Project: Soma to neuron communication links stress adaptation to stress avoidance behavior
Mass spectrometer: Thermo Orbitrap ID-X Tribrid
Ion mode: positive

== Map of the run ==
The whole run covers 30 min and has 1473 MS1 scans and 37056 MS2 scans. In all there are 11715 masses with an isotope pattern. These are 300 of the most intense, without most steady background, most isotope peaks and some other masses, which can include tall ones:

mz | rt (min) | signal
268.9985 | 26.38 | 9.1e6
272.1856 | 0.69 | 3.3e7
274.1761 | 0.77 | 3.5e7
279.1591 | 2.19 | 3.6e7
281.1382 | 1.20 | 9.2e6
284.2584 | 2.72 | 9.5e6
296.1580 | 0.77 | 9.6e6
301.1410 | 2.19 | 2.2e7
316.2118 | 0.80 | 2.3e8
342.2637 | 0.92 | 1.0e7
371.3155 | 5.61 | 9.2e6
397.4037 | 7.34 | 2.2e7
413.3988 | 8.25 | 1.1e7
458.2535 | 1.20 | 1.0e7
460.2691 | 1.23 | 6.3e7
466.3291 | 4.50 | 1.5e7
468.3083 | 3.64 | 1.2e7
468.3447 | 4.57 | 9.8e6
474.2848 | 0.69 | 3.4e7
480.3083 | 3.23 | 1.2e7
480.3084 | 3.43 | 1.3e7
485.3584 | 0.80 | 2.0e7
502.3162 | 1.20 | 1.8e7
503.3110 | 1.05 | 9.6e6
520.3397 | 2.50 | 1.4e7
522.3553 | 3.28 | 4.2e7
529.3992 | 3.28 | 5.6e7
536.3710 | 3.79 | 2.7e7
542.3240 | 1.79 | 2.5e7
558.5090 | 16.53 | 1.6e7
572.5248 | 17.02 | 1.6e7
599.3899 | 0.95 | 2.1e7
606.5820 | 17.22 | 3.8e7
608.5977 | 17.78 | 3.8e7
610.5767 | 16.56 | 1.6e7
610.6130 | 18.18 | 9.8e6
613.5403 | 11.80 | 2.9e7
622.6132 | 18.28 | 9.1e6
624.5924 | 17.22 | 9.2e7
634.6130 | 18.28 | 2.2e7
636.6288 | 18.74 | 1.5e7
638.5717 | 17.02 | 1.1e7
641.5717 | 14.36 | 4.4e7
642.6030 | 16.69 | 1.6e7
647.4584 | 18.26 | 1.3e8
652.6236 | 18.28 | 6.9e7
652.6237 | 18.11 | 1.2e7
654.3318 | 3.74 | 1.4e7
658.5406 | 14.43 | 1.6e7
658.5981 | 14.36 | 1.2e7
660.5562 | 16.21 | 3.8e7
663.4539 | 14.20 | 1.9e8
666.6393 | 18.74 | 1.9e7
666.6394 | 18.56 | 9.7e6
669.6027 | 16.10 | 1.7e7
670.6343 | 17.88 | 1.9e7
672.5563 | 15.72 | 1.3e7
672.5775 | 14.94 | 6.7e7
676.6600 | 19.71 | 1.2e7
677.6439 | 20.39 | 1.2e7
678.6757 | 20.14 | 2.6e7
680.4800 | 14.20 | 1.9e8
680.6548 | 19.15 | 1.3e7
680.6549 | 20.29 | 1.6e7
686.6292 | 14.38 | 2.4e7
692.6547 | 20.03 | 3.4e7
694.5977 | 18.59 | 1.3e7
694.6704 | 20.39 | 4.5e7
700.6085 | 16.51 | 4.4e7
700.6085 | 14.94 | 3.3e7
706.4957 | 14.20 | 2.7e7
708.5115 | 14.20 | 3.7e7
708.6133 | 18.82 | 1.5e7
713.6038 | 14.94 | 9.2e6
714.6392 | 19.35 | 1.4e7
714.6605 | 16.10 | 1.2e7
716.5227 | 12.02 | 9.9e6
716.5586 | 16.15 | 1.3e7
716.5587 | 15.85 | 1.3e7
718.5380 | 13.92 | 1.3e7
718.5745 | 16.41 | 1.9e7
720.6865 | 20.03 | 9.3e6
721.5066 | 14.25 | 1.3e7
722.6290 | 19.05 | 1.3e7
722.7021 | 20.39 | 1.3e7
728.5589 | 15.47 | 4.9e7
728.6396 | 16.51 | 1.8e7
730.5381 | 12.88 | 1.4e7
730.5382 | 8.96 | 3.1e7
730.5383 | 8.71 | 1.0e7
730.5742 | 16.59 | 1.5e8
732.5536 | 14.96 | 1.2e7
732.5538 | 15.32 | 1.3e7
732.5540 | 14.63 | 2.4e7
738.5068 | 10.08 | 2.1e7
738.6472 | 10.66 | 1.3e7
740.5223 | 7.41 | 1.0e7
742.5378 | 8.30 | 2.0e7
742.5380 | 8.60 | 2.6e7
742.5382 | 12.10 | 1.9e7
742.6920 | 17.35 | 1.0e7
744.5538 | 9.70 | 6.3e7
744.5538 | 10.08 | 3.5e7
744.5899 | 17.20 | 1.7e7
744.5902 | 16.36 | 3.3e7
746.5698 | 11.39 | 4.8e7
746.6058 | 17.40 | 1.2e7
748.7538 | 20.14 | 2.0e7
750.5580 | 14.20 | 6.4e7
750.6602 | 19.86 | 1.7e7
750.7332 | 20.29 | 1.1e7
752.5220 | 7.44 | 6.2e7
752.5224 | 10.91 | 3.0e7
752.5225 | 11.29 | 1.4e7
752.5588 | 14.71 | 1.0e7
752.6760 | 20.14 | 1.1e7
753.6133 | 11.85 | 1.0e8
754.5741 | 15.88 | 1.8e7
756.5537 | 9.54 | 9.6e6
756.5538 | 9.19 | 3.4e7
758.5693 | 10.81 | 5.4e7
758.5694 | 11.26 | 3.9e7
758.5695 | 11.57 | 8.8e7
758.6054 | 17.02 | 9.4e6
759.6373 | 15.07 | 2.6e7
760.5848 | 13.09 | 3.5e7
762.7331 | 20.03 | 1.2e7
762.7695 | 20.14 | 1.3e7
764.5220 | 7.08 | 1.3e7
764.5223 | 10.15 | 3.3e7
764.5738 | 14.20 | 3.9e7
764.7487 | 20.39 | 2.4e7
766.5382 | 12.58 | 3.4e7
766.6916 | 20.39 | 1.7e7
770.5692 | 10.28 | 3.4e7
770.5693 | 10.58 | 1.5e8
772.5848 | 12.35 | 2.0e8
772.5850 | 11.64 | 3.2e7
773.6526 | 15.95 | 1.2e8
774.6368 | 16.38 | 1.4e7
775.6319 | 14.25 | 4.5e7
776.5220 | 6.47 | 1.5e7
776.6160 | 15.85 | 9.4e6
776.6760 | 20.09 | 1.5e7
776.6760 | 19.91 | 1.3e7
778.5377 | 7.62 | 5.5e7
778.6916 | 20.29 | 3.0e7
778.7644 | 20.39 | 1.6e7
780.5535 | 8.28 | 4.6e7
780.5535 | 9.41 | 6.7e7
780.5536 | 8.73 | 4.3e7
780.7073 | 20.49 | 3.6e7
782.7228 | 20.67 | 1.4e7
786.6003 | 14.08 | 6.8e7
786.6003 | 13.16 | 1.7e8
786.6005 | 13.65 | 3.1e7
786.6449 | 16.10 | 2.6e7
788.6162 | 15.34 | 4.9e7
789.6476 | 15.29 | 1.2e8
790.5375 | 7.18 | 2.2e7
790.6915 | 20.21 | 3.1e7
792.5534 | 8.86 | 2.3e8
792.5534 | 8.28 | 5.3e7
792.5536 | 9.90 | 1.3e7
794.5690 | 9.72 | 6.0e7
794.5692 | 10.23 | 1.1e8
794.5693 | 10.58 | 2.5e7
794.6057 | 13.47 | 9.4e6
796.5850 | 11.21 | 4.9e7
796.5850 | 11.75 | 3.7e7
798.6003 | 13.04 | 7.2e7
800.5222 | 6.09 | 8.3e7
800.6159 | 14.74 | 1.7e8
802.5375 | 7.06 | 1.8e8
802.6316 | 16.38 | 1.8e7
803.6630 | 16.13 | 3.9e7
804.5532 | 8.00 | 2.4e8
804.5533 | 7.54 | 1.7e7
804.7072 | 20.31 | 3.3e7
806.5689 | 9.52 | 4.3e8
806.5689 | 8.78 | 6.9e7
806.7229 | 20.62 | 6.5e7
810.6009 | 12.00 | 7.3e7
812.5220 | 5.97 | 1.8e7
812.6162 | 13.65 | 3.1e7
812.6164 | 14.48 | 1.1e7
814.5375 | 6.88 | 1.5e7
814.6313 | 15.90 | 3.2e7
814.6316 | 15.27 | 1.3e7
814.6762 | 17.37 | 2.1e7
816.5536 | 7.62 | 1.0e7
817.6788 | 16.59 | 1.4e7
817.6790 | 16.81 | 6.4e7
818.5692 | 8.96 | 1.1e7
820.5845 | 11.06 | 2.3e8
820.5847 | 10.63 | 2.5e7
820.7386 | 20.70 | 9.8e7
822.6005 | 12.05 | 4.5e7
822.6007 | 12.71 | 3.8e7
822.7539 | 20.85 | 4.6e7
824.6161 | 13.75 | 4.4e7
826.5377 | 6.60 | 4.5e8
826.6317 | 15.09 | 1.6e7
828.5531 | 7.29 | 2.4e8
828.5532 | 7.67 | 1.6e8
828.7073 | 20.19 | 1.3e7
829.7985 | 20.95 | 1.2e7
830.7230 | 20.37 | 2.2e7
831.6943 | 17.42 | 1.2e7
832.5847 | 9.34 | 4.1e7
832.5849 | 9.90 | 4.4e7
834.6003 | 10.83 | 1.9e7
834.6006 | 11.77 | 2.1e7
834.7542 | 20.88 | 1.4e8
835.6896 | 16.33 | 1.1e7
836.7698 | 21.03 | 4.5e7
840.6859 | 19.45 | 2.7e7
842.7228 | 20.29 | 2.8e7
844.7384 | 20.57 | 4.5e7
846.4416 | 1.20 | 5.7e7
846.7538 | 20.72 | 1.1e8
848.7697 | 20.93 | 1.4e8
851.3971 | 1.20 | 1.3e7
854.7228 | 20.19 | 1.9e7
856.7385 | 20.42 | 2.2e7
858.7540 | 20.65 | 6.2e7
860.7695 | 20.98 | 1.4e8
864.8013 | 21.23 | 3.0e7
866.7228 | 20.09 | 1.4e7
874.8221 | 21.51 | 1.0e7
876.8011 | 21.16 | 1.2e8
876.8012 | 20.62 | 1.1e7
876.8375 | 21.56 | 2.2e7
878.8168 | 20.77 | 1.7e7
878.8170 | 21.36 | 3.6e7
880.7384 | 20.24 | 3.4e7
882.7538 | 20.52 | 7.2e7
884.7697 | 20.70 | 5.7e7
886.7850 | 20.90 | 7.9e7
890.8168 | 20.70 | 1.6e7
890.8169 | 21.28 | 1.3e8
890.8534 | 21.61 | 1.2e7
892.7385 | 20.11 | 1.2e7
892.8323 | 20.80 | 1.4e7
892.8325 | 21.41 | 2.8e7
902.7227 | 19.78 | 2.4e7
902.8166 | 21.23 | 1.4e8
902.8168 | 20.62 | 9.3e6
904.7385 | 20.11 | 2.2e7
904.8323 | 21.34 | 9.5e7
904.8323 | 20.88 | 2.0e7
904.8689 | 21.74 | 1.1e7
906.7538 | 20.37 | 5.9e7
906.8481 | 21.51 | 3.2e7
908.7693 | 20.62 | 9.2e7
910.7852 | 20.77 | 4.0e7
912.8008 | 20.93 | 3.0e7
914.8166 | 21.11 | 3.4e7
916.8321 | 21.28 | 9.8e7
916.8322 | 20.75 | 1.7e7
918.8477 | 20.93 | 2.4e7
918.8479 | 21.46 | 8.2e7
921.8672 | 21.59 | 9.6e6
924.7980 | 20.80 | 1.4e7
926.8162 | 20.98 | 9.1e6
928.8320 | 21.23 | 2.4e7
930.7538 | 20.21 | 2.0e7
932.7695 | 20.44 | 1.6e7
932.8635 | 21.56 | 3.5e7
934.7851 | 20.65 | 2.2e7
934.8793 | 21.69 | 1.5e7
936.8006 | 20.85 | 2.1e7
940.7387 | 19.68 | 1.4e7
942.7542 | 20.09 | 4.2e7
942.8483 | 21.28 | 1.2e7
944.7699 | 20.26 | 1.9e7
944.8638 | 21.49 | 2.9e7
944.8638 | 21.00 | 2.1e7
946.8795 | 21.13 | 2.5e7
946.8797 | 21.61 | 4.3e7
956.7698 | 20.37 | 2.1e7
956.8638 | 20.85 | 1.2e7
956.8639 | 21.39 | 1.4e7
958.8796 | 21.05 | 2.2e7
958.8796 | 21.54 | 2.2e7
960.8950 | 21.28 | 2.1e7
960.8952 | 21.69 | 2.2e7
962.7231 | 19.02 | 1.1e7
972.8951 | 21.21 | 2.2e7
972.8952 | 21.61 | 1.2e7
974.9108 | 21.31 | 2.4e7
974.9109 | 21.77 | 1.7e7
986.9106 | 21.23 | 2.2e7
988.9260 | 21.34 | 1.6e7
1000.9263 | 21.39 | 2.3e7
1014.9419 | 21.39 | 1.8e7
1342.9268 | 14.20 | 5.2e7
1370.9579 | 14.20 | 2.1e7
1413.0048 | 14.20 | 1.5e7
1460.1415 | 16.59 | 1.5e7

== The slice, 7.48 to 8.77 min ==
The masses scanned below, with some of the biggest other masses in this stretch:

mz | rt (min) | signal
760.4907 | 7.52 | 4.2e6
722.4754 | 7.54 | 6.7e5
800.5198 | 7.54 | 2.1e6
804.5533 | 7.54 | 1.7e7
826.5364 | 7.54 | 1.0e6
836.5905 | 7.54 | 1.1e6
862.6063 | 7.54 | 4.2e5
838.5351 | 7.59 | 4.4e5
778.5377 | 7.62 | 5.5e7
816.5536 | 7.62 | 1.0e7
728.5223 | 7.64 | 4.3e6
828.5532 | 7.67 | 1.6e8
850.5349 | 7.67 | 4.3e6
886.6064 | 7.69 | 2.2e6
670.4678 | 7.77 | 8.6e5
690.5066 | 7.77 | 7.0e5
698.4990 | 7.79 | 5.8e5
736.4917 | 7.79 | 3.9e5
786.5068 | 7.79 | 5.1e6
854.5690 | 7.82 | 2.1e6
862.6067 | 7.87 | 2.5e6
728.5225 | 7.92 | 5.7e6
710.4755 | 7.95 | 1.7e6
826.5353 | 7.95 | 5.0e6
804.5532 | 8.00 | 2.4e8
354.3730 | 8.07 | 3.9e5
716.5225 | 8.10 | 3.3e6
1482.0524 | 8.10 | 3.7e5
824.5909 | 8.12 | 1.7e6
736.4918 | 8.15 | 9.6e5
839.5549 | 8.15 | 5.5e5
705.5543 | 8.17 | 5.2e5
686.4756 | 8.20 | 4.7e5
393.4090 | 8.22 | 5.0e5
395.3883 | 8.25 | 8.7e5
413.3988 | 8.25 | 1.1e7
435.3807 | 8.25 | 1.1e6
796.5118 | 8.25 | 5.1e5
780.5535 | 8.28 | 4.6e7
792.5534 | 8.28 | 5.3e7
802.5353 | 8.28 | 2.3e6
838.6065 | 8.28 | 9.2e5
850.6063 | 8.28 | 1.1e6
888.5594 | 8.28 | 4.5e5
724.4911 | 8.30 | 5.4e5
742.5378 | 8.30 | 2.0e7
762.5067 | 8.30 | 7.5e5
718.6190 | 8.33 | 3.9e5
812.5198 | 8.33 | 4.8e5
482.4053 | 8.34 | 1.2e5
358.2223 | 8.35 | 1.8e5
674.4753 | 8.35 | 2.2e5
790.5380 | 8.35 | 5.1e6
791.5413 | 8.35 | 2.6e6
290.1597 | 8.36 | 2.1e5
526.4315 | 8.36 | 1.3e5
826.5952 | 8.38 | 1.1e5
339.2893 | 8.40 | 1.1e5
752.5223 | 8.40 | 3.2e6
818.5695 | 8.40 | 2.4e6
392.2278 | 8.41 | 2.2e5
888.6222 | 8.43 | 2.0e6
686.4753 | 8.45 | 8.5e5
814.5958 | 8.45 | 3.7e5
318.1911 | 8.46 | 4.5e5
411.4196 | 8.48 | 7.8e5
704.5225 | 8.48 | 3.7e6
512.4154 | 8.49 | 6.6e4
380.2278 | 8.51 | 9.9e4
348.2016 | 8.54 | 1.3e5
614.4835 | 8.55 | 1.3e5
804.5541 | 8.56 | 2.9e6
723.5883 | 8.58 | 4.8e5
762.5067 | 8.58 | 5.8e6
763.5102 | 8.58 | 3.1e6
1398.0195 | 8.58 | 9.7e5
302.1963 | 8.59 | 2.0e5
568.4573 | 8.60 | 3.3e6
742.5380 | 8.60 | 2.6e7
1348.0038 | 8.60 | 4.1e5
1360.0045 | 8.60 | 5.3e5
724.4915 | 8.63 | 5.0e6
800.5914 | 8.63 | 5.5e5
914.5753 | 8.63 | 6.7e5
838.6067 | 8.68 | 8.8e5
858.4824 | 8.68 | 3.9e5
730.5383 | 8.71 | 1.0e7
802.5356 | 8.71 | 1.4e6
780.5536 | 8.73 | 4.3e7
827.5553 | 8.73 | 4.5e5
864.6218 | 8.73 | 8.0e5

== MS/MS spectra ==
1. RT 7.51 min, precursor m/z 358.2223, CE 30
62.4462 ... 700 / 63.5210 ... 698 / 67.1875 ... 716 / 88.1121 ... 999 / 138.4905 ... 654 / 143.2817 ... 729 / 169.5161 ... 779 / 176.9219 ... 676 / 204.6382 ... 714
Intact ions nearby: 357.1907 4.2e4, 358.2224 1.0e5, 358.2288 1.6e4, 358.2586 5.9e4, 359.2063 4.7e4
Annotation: Best ion formula, uncertain: C18H32NO6+. Another ion of the same compound would help confirm this. Much of the strong signal is not assigned to this ion. The spectrum may be mixed.

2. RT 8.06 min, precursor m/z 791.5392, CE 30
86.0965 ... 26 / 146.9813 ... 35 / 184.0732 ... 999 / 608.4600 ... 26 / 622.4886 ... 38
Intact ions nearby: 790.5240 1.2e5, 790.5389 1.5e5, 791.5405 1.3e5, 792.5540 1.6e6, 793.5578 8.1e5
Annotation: [M+H]+ of C45H76NO8P; a weak lead is CCC=CCC=CCC=CCCCCCCCC(=O)OCC(COP(=O)(O)OCCN(C)C)OC(=O)CCCC=CCC=CCC=CCC=CCCCCC or something close to it. Class: Glycerophospholipids. What was isolated is the M+1 isotope of that ion.

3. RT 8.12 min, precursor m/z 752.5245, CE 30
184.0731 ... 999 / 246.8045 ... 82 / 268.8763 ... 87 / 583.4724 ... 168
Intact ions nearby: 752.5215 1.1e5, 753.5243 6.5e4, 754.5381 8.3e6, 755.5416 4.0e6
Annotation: Ion C42H75NO8P+, likely [M+H]+ of C42H74NO8P; structure open. Class: Glycerophospholipids. This scan alone may not settle the call.
Peak assignments: m/z 583.4724 C38H63O4+ | m/z 184.0731 C5H15NO4P+

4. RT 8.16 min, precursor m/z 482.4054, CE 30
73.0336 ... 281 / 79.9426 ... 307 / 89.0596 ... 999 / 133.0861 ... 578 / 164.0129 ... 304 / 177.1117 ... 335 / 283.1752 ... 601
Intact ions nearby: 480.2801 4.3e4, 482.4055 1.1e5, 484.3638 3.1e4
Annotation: [M+NH4]+ of C25H52O7; a weak lead is CCCCCCCCCCCCCOCCOCCOCCOCCOCCOCCO or something close to it. Class: Organooxygen compounds.
Candidates for C25H52O7 [M+NH4]+, with the chance of each: 0.44 CCCCCCCCCCCCCOCCOCCOCCOCCOCCOCCO | 0.56 other
Peak assignments: m/z 283.1752 C12H27O7+

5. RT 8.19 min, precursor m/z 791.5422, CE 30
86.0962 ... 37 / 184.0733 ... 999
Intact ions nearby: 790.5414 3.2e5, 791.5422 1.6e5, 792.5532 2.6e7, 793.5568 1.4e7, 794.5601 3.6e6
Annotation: [M+H]+ of C45H76NO8P; a weak lead is CCC=CCC=CCC=CCCCCCCCC(=O)OCC(COP(=O)(O)OCCN(C)C)OC(=O)CCCC=CCC=CCC=CCC=CCCCCC or something close to it. Class: Glycerophospholipids. What was isolated is the M+1 isotope of that ion.

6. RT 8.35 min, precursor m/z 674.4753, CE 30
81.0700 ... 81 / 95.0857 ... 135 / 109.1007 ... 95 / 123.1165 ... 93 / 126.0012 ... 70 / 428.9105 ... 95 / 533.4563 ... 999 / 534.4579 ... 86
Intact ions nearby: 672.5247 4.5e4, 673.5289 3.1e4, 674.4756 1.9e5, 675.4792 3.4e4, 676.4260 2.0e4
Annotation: Lipid: PE 31:2 (C36H68NO8P, [M+H]+).
Peak assignments: m/z 533.4563 C34H61O4+ | m/z 123.1165 C9H15+ | m/z 109.1007 C8H13+ | m/z 95.0857 C7H11+ | m/z 81.0700 C6H9+

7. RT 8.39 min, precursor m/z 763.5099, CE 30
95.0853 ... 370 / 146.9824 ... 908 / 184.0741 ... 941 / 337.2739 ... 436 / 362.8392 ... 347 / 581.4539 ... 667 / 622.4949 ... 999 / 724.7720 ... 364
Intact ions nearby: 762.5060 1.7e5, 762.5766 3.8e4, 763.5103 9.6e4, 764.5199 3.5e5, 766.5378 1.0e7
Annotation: The ion is C43H73NO8P+. What was isolated is the M+1 isotope of that ion.

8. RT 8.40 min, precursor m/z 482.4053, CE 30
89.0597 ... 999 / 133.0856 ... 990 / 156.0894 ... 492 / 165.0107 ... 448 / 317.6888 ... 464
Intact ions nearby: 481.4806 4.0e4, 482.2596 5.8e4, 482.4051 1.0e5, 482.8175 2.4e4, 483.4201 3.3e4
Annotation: Ion C25H56NO7+, likely [M+NH4]+ of C25H52O7; structure open. Class: Organooxygen compounds. This scan alone may not settle the call.

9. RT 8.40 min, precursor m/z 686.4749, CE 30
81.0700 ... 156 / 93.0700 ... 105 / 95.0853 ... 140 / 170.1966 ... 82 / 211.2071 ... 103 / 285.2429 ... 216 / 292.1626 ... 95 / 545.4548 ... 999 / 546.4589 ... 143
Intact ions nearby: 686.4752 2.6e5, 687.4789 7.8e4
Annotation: Level 3: PE 32:3 | C37H68NO8P | [M+H]+.
Peak assignments: m/z 545.4548 C35H61O4+ | m/z 285.2429 C17H33O3+ | m/z 95.0853 C7H11+ | m/z 93.0700 C7H9+ | m/z 81.0700 C6H9+

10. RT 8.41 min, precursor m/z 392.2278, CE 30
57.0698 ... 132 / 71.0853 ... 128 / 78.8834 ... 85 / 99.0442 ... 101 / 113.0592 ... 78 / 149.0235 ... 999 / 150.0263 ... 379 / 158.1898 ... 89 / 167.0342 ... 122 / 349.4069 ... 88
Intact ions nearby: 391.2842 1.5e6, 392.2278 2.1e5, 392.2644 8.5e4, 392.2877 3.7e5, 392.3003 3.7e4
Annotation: Best ion formula, uncertain: C18H34NO8+. Another ion of the same compound would help confirm this. The spectrum may be mixed.
Peak assignments: m/z 167.0342 C8H7O4+ | m/z 158.1898 C10H24N+ | m/z 149.0235 C8H5O3+ | m/z 113.0592 C6H9O2+ | m/z 99.0442 C5H7O2+ | m/z 71.0853 C5H11+ | m/z 57.0698 C4H9+

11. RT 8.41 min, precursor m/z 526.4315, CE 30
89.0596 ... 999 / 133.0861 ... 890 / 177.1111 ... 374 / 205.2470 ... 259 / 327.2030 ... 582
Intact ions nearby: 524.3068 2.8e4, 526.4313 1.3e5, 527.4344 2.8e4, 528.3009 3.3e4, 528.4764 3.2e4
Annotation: Ion C27H60NO8+, likely [M+NH4]+ of C27H56O8; structure open.
Candidates for C27H56O8 [M+NH4]+, with the chance of each: 0.18 CCCCCCCCCCCCCOCCOCCOCCOCCOCCOCCOCCO | 0.82 other

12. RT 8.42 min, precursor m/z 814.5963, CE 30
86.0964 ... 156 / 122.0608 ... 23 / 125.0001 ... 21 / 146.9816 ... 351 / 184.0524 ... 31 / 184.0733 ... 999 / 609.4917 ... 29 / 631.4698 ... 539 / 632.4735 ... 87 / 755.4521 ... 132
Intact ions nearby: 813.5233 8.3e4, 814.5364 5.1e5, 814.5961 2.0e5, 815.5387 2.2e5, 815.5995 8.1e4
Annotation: Best ion formula, uncertain: C45H85NO9P+. The spectrum may be mixed.
Peak assignments: m/z 631.4698 C35H68O7P+ | m/z 184.0733 C5H15NO4P+ | m/z 86.0964 C5H12N+

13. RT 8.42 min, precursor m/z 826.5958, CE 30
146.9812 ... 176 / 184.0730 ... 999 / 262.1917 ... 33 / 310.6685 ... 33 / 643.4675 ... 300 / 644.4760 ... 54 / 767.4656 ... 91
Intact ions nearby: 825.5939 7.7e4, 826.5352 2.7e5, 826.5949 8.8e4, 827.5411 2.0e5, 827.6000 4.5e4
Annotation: Likely the lipid PC 38:4;O (C46H84NO9P, [M+H]+). The spectrum may be mixed.
Peak assignments: m/z 643.4675 C36H68O7P+ | m/z 184.0730 C5H15NO4P+

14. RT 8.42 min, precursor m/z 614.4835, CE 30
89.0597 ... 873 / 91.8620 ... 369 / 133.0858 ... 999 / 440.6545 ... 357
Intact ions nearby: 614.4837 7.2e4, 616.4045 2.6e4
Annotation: Ion C31H68NO10+, likely [M+NH4]+ of C31H64O10; structure open.
Candidates for C31H64O10 [M+NH4]+, with the chance of each: 0.26 CCCCCCCCCCCCCOCCOCCOCCOCCOCCOCCOCCOCCOCCO | 0.74 other
Peak assignments: m/z 133.0858 C6H13O3+ | m/z 89.0597 C4H9O2+

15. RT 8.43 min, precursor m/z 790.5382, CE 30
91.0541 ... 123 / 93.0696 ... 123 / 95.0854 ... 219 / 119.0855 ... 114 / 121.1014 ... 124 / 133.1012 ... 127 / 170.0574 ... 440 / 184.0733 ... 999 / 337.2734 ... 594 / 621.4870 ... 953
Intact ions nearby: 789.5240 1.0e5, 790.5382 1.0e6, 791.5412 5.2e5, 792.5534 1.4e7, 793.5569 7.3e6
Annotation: Ion C45H77NO8P+, likely [M+H]+ of C45H76NO8P; structure open. Class: Glycerophospholipids.
Candidates for C45H76NO8P [M+H]+, with the chance of each: 0.22 CCC=CCC=CCC=CCC=CCC=CCCCC(=O)OC(COC(=O)CCCCCCCC=CCC=CCCCCC)COP(=O)(O)OCCN(C)C | 0.17 CCC=CCC=CCC=CCC=CCC=CCCCC(=O)OCC(COP(=O)(O)OCCN(C)C)OC(=O)CCCCCCCC=CCC=CCCCCC | 0.61 other
Peak assignments: m/z 621.4870 C41H65O4+ | m/z 337.2734 C21H37O3+ | m/z 184.0733 C5H15NO4P+ | m/z 170.0574 C4H13NO4P+ | m/z 133.1012 C10H13+ | m/z 121.1014 C9H13+ | m/z 119.0855 C9H11+ | m/z 95.0854 C7H11+ | m/z 93.0696 C7H9+ | m/z 91.0541 C7H7+

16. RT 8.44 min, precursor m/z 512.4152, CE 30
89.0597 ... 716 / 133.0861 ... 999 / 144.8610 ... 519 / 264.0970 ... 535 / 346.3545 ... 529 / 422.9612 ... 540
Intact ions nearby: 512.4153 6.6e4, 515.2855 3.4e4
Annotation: Best ion formula, uncertain: C26H58NO8+.

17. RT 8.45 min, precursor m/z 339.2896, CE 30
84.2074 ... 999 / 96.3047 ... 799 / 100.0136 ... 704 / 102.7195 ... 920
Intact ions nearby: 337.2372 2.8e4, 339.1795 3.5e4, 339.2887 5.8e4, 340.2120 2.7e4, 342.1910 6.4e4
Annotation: The ion is C21H39O3+. Possibly formed in the source. Much of the strong signal is not assigned to this ion.

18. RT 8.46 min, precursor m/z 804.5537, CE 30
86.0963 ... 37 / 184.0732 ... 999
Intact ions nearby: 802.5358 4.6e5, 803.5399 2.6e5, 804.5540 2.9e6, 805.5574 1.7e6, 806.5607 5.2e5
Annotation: Lipid PC 38:7 (C46H78NO8P, [M+H]+); chains and positions are not fixed.
Peak assignments: m/z 184.0732 C5H15NO4P+

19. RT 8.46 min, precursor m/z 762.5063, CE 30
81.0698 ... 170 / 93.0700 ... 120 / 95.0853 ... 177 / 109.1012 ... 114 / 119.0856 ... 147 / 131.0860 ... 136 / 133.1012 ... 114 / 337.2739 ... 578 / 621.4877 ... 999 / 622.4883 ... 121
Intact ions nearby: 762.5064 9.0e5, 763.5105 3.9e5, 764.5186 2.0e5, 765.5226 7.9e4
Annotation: The ion is C43H73NO8P+. Class: Glycerophospholipids.
Peak assignments: m/z 621.4877 C41H65O4+ | m/z 337.2739 C21H37O3+ | m/z 133.1012 C10H13+ | m/z 131.0860 C10H11+ | m/z 119.0856 C9H11+ | m/z 109.1012 C8H13+ | m/z 95.0853 C7H11+ | m/z 93.0700 C7H9+ | m/z 81.0698 C6H9+

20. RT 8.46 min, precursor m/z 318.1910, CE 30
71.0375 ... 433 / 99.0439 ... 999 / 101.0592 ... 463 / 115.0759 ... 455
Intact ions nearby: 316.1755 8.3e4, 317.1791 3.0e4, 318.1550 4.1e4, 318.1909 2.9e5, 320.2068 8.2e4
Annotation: Best ion formula, uncertain: C15H28NO6+.
Peak assignments: m/z 115.0759 C6H11O2+ | m/z 101.0592 C5H9O2+ | m/z 99.0439 C5H7O2+

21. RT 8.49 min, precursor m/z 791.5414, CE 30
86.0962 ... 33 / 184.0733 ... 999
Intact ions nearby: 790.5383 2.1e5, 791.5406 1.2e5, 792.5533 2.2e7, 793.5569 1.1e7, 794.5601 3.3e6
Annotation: [M+H]+ of C45H76NO8P; a weak lead is CCC=CCC=CCC=CCCCCCCCC(=O)OCC(COP(=O)(O)OCCN(C)C)OC(=O)CCCC=CCC=CCC=CCC=CCCCCC or something close to it. Class: Glycerophospholipids. What was isolated is the M+1 isotope of that ion.

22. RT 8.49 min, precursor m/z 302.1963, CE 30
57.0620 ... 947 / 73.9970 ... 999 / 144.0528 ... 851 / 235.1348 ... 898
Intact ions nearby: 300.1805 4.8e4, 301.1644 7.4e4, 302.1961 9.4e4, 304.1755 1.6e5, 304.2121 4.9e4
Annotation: Best ion formula, uncertain: C15H28NO5+. This scan alone may not settle the call. Much of the strong signal is not assigned to this ion.

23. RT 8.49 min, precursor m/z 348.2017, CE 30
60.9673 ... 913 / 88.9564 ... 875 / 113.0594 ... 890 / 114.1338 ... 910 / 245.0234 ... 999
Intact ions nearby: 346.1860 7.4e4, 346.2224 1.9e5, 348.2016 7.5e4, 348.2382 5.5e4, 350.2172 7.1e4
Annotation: Best ion formula, uncertain: C16H30NO7+. Another ion of the same compound would help confirm this. Much of the strong signal is not assigned to this ion.

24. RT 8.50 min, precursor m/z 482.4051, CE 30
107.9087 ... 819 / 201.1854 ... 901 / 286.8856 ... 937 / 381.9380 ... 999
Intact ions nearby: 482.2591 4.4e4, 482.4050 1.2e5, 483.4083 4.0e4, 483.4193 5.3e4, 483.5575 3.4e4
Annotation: The ion is C25H56NO7+. This scan alone may not settle the call. Much of the strong signal is not assigned to this ion.

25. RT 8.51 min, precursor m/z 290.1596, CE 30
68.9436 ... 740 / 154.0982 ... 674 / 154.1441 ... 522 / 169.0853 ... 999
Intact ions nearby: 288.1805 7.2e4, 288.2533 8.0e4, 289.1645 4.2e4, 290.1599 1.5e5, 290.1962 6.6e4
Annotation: The ion is C13H24NO6+. This scan alone may not settle the call.
Peak assignments: m/z 169.0853 C9H13O3+

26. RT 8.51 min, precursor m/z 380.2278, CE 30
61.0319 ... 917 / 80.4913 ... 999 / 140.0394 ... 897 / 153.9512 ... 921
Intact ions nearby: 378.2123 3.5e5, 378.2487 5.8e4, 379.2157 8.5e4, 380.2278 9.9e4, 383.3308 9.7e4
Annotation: Best ion formula, uncertain: C17H34NO8+. Another ion of the same compound would help confirm this. Much of the strong signal is not assigned to this ion.

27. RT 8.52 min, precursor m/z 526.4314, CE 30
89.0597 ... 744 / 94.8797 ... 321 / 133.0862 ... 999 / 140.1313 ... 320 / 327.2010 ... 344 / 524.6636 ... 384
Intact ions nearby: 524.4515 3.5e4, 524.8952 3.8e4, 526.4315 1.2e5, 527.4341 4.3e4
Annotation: Ion C27H60NO8+, likely [M+NH4]+ of C27H56O8; structure open. Class: Organooxygen compounds.
Peak assignments: m/z 327.2010 C14H31O8+

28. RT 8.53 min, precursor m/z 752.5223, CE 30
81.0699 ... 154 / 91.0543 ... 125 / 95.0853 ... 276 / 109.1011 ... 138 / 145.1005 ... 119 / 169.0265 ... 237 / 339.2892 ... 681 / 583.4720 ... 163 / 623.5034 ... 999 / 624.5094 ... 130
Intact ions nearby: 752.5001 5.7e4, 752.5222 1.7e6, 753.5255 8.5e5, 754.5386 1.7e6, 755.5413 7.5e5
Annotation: The ion is C42H75NO8P+. Class: Glycerophospholipids.
Peak assignments: m/z 623.5034 C41H67O4+ | m/z 583.4720 C38H63O4+ | m/z 339.2892 C21H39O3+ | m/z 169.0265 C4H10O5P+ | m/z 145.1005 C11H13+ | m/z 109.1011 C8H13+ | m/z 95.0853 C7H11+ | m/z 91.0543 C7H7+ | m/z 81.0699 C6H9+

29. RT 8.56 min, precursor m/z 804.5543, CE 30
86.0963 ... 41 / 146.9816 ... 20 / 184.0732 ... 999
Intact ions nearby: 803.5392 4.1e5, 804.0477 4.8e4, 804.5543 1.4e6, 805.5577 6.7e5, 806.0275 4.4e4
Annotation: Lipid PC 38:7 (C46H78NO8P, [M+H]+); chains and positions are not fixed.
Peak assignments: m/z 184.0732 C5H15NO4P+ | m/z 86.0963 C5H12N+

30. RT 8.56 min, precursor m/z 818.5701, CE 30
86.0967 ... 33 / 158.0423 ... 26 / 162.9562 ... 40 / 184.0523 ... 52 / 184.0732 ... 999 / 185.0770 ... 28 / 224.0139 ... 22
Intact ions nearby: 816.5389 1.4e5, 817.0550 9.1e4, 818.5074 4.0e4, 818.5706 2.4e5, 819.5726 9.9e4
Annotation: The ion is C47H81NO8P+. Class: Glycerophospholipids.
Peak assignments: m/z 184.0732 C5H15NO4P+

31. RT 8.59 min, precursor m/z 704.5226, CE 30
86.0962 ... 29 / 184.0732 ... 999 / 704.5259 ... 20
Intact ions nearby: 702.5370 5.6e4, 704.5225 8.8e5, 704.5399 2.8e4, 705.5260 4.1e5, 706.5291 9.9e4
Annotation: Lipid PC 30:1 (C38H74NO8P, [M+H]+); chains and positions are not fixed.
Peak assignments: m/z 704.5259 C38H75NO8P+ (precursor) | m/z 184.0732 C5H15NO4P+

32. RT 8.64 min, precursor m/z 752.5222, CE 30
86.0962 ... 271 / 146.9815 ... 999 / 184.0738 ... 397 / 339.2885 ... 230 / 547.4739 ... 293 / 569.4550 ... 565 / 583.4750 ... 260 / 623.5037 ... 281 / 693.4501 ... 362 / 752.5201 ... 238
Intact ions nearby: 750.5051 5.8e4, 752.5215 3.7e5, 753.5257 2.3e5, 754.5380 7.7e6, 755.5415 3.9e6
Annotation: Ion C40H76NNaO8P+, likely [M+Na]+ of C40H76NO8P; structure open. Class: Glycerophospholipids.
Peak assignments: m/z 752.5201 C40H76NNaO8P+ (precursor) | m/z 623.5037 C37H70NO4P+• | m/z 569.4550 C37H61O4+ | m/z 547.4739 C38H61NO+• | m/z 339.2885 C21H39O3+ | m/z 146.9815 C2H5NaO4P+ | m/z 86.0962 C5H12N+

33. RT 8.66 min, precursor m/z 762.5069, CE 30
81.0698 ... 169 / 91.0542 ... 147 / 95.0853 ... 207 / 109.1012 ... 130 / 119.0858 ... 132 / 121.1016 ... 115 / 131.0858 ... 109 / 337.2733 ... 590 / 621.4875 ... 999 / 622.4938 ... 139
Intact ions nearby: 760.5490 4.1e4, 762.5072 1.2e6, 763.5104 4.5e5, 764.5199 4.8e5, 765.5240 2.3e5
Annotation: Lipid: PE 38:7 (C43H72NO8P, [M+H]+).
Peak assignments: m/z 621.4875 C41H65O4+ | m/z 337.2733 C21H37O3+ | m/z 131.0858 C10H11+ | m/z 121.1016 C9H13+ | m/z 119.0858 C9H11+ | m/z 109.1012 C8H13+ | m/z 95.0853 C7H11+ | m/z 91.0542 C7H7+ | m/z 81.0698 C6H9+

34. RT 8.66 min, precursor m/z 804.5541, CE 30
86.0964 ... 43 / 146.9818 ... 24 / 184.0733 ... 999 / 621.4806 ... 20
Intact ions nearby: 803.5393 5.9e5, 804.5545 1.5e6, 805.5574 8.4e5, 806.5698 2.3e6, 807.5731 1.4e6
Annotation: Lipid PC 38:7 (C46H78NO8P, [M+H]+); chains and positions are not fixed.
Peak assignments: m/z 184.0733 C5H15NO4P+ | m/z 86.0964 C5H12N+

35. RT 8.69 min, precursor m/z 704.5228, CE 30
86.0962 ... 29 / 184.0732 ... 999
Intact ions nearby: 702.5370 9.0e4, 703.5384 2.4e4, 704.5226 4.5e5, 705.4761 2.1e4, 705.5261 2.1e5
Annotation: Lipid PC 30:1 (C38H74NO8P, [M+H]+); chains and positions are not fixed.
Peak assignments: m/z 184.0732 C5H15NO4P+

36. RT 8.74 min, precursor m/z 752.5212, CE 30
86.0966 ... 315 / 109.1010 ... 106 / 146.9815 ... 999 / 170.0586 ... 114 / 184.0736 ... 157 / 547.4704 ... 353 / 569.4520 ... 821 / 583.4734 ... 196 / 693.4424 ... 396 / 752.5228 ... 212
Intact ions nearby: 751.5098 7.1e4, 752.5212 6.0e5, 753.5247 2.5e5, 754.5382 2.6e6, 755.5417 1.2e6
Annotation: Ion C40H76NNaO8P+, likely [M+Na]+ of C40H76NO8P; structure open. Class: Glycerophospholipids.
Peak assignments: m/z 752.5228 C40H76NNaO8P+ (precursor) | m/z 146.9815 C2H5NaO4P+ | m/z 109.1010 C8H13+ | m/z 86.0966 C5H12N+

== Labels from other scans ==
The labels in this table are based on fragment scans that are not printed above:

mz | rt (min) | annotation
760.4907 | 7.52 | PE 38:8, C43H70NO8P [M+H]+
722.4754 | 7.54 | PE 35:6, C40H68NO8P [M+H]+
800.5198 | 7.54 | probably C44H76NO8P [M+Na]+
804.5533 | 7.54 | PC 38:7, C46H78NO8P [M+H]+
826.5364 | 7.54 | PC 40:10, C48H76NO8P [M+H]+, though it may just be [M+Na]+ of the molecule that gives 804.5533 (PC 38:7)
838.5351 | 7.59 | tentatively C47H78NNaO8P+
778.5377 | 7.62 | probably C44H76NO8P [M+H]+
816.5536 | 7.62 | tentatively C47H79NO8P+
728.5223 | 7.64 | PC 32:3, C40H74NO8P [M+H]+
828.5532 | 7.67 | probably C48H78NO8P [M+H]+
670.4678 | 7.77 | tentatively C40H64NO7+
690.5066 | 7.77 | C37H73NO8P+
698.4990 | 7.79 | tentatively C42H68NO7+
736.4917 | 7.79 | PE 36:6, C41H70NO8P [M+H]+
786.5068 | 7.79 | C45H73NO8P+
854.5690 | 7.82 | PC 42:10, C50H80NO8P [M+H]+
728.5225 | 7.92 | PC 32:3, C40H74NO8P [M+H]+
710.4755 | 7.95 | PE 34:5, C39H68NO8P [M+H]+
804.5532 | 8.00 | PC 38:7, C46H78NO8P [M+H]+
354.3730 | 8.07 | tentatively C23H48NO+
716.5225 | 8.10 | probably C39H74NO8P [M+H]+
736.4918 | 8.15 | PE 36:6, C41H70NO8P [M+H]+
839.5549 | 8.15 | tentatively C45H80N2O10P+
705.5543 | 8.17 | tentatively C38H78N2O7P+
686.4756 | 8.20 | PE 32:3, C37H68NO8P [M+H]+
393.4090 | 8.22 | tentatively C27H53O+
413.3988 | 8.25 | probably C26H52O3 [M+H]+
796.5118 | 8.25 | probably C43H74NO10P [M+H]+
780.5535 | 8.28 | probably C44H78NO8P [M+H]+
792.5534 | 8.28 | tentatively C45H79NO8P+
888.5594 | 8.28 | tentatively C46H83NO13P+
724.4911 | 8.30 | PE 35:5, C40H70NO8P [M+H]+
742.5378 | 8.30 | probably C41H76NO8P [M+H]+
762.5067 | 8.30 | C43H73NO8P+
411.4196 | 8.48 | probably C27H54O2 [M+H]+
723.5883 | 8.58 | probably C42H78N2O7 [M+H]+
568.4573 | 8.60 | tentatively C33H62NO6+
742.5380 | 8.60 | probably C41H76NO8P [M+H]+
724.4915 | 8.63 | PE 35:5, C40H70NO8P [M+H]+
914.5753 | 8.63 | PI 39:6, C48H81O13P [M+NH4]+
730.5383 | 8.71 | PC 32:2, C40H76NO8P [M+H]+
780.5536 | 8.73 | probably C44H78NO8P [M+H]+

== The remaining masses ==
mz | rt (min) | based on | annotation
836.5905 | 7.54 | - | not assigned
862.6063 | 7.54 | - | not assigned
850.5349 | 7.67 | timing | probably [M+Na]+ of the molecule that gives 828.5532 (C48H78NO8P)
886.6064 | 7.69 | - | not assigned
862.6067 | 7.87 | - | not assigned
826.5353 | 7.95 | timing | probably [M+Na]+ of the molecule that gives 804.5532 (PC 38:7)
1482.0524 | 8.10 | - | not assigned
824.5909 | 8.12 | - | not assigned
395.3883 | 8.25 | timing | probably [M+H-H2O]+ of the molecule that gives 413.3988 (C26H52O3)
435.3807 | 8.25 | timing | probably [M+Na]+ of the molecule that gives 413.3988 (C26H52O3)
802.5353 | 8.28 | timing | probably [M+Na]+ of the molecule that gives 780.5535 (C44H78NO8P)
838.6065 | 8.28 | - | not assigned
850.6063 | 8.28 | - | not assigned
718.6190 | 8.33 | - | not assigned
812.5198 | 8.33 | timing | probably [M+Na]+ of the molecule that gives 790.5380 (C45H76NO8P)
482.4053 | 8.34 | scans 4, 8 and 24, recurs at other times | tentatively CCCCCCCCCCCCCOCCOCCOCCOCCOCCOCCO or an isomer, C25H52O7 [M+NH4]+, usually a lab contaminant (perhaps background, or a peak's tail)
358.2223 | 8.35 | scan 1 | tentatively C18H32NO6+ (the spectrum may be mixed)
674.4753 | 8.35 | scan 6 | PE 31:2, C36H68NO8P [M+H]+
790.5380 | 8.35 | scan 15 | probably C45H76NO8P [M+H]+
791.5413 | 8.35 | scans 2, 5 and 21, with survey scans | probably an isotope peak of 790.5380
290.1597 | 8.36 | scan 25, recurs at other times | probably C13H24NO6+ (perhaps background, or a peak's tail)
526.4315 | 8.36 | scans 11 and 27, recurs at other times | probably C27H56O8 [M+NH4]+ (perhaps background, or a peak's tail)
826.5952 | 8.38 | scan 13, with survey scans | probably an isotope peak of 825.5939, and not the ion that its scan alone suggests
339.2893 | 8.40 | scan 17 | probably C21H39O3+ (the spectrum may be mixed)
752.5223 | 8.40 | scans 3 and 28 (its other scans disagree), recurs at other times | probably C42H74NO8P [M+H]+ (perhaps background, or a peak's tail)
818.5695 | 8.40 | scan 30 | C47H81NO8P+
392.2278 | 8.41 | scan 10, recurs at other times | tentatively C18H34NO8+ (the spectrum may be mixed) (perhaps background, or a peak's tail)
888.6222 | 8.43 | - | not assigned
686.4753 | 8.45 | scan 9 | PE 32:3, C37H68NO8P [M+H]+
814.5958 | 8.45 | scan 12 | tentatively C45H85NO9P+ (the spectrum may be mixed)
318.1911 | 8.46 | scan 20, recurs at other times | tentatively C15H28NO6+ (perhaps background, or a peak's tail)
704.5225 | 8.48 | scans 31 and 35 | PC 30:1, C38H74NO8P [M+H]+
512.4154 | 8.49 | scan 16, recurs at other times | tentatively C26H58NO8+ (perhaps background, or a peak's tail)
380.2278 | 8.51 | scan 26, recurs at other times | tentatively C17H34NO8+ (the spectrum may be mixed) (perhaps background, or a peak's tail)
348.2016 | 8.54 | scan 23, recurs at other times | tentatively C16H30NO7+ (the spectrum may be mixed) (perhaps background, or a peak's tail)
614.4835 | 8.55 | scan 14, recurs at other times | probably C31H64O10 [M+NH4]+ (perhaps background, or a peak's tail)
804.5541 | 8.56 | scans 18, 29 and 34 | PC 38:7, C46H78NO8P [M+H]+
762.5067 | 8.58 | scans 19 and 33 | PE 38:7, C43H72NO8P [M+H]+
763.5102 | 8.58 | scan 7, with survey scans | probably an isotope peak of 762.5067
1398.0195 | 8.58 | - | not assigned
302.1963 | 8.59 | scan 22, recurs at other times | tentatively C15H28NO5+ (the spectrum may be mixed) (perhaps background, or a peak's tail)
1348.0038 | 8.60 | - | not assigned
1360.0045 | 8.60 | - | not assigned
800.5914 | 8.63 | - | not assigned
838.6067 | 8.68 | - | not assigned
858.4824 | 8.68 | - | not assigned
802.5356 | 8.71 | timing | probably [M+Na]+ of the molecule that gives 780.5536 (C44H78NO8P)
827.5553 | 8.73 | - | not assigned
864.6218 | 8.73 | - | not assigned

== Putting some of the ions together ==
- At 7.67 min, 2 masses probably come from one molecule, C48H78NO8P: 828.5532 [M+H]+ and 850.5349 [M+Na]+.
- At 8.00 min, 2 masses probably come from one molecule, PC 38:7 (C46H78NO8P): 804.5532 [M+H]+ and 826.5353 [M+Na]+.
- At 8.25 min, 3 masses probably come from one molecule, C26H52O3: 413.3988 [M+H]+, 435.3807 [M+Na]+ and 395.3883 [M+H-H2O]+.
- At 8.28 min, 2 masses probably come from one molecule, C44H78NO8P: 780.5535 [M+H]+ and 802.5353 [M+Na]+.
- At 8.35 min, 2 masses probably come from one molecule, C45H76NO8P: 790.5380 [M+H]+ and 812.5198 [M+Na]+.
- At 8.73 min, 2 masses probably come from one molecule, C44H78NO8P: 780.5536 [M+H]+ and 802.5356 [M+Na]+.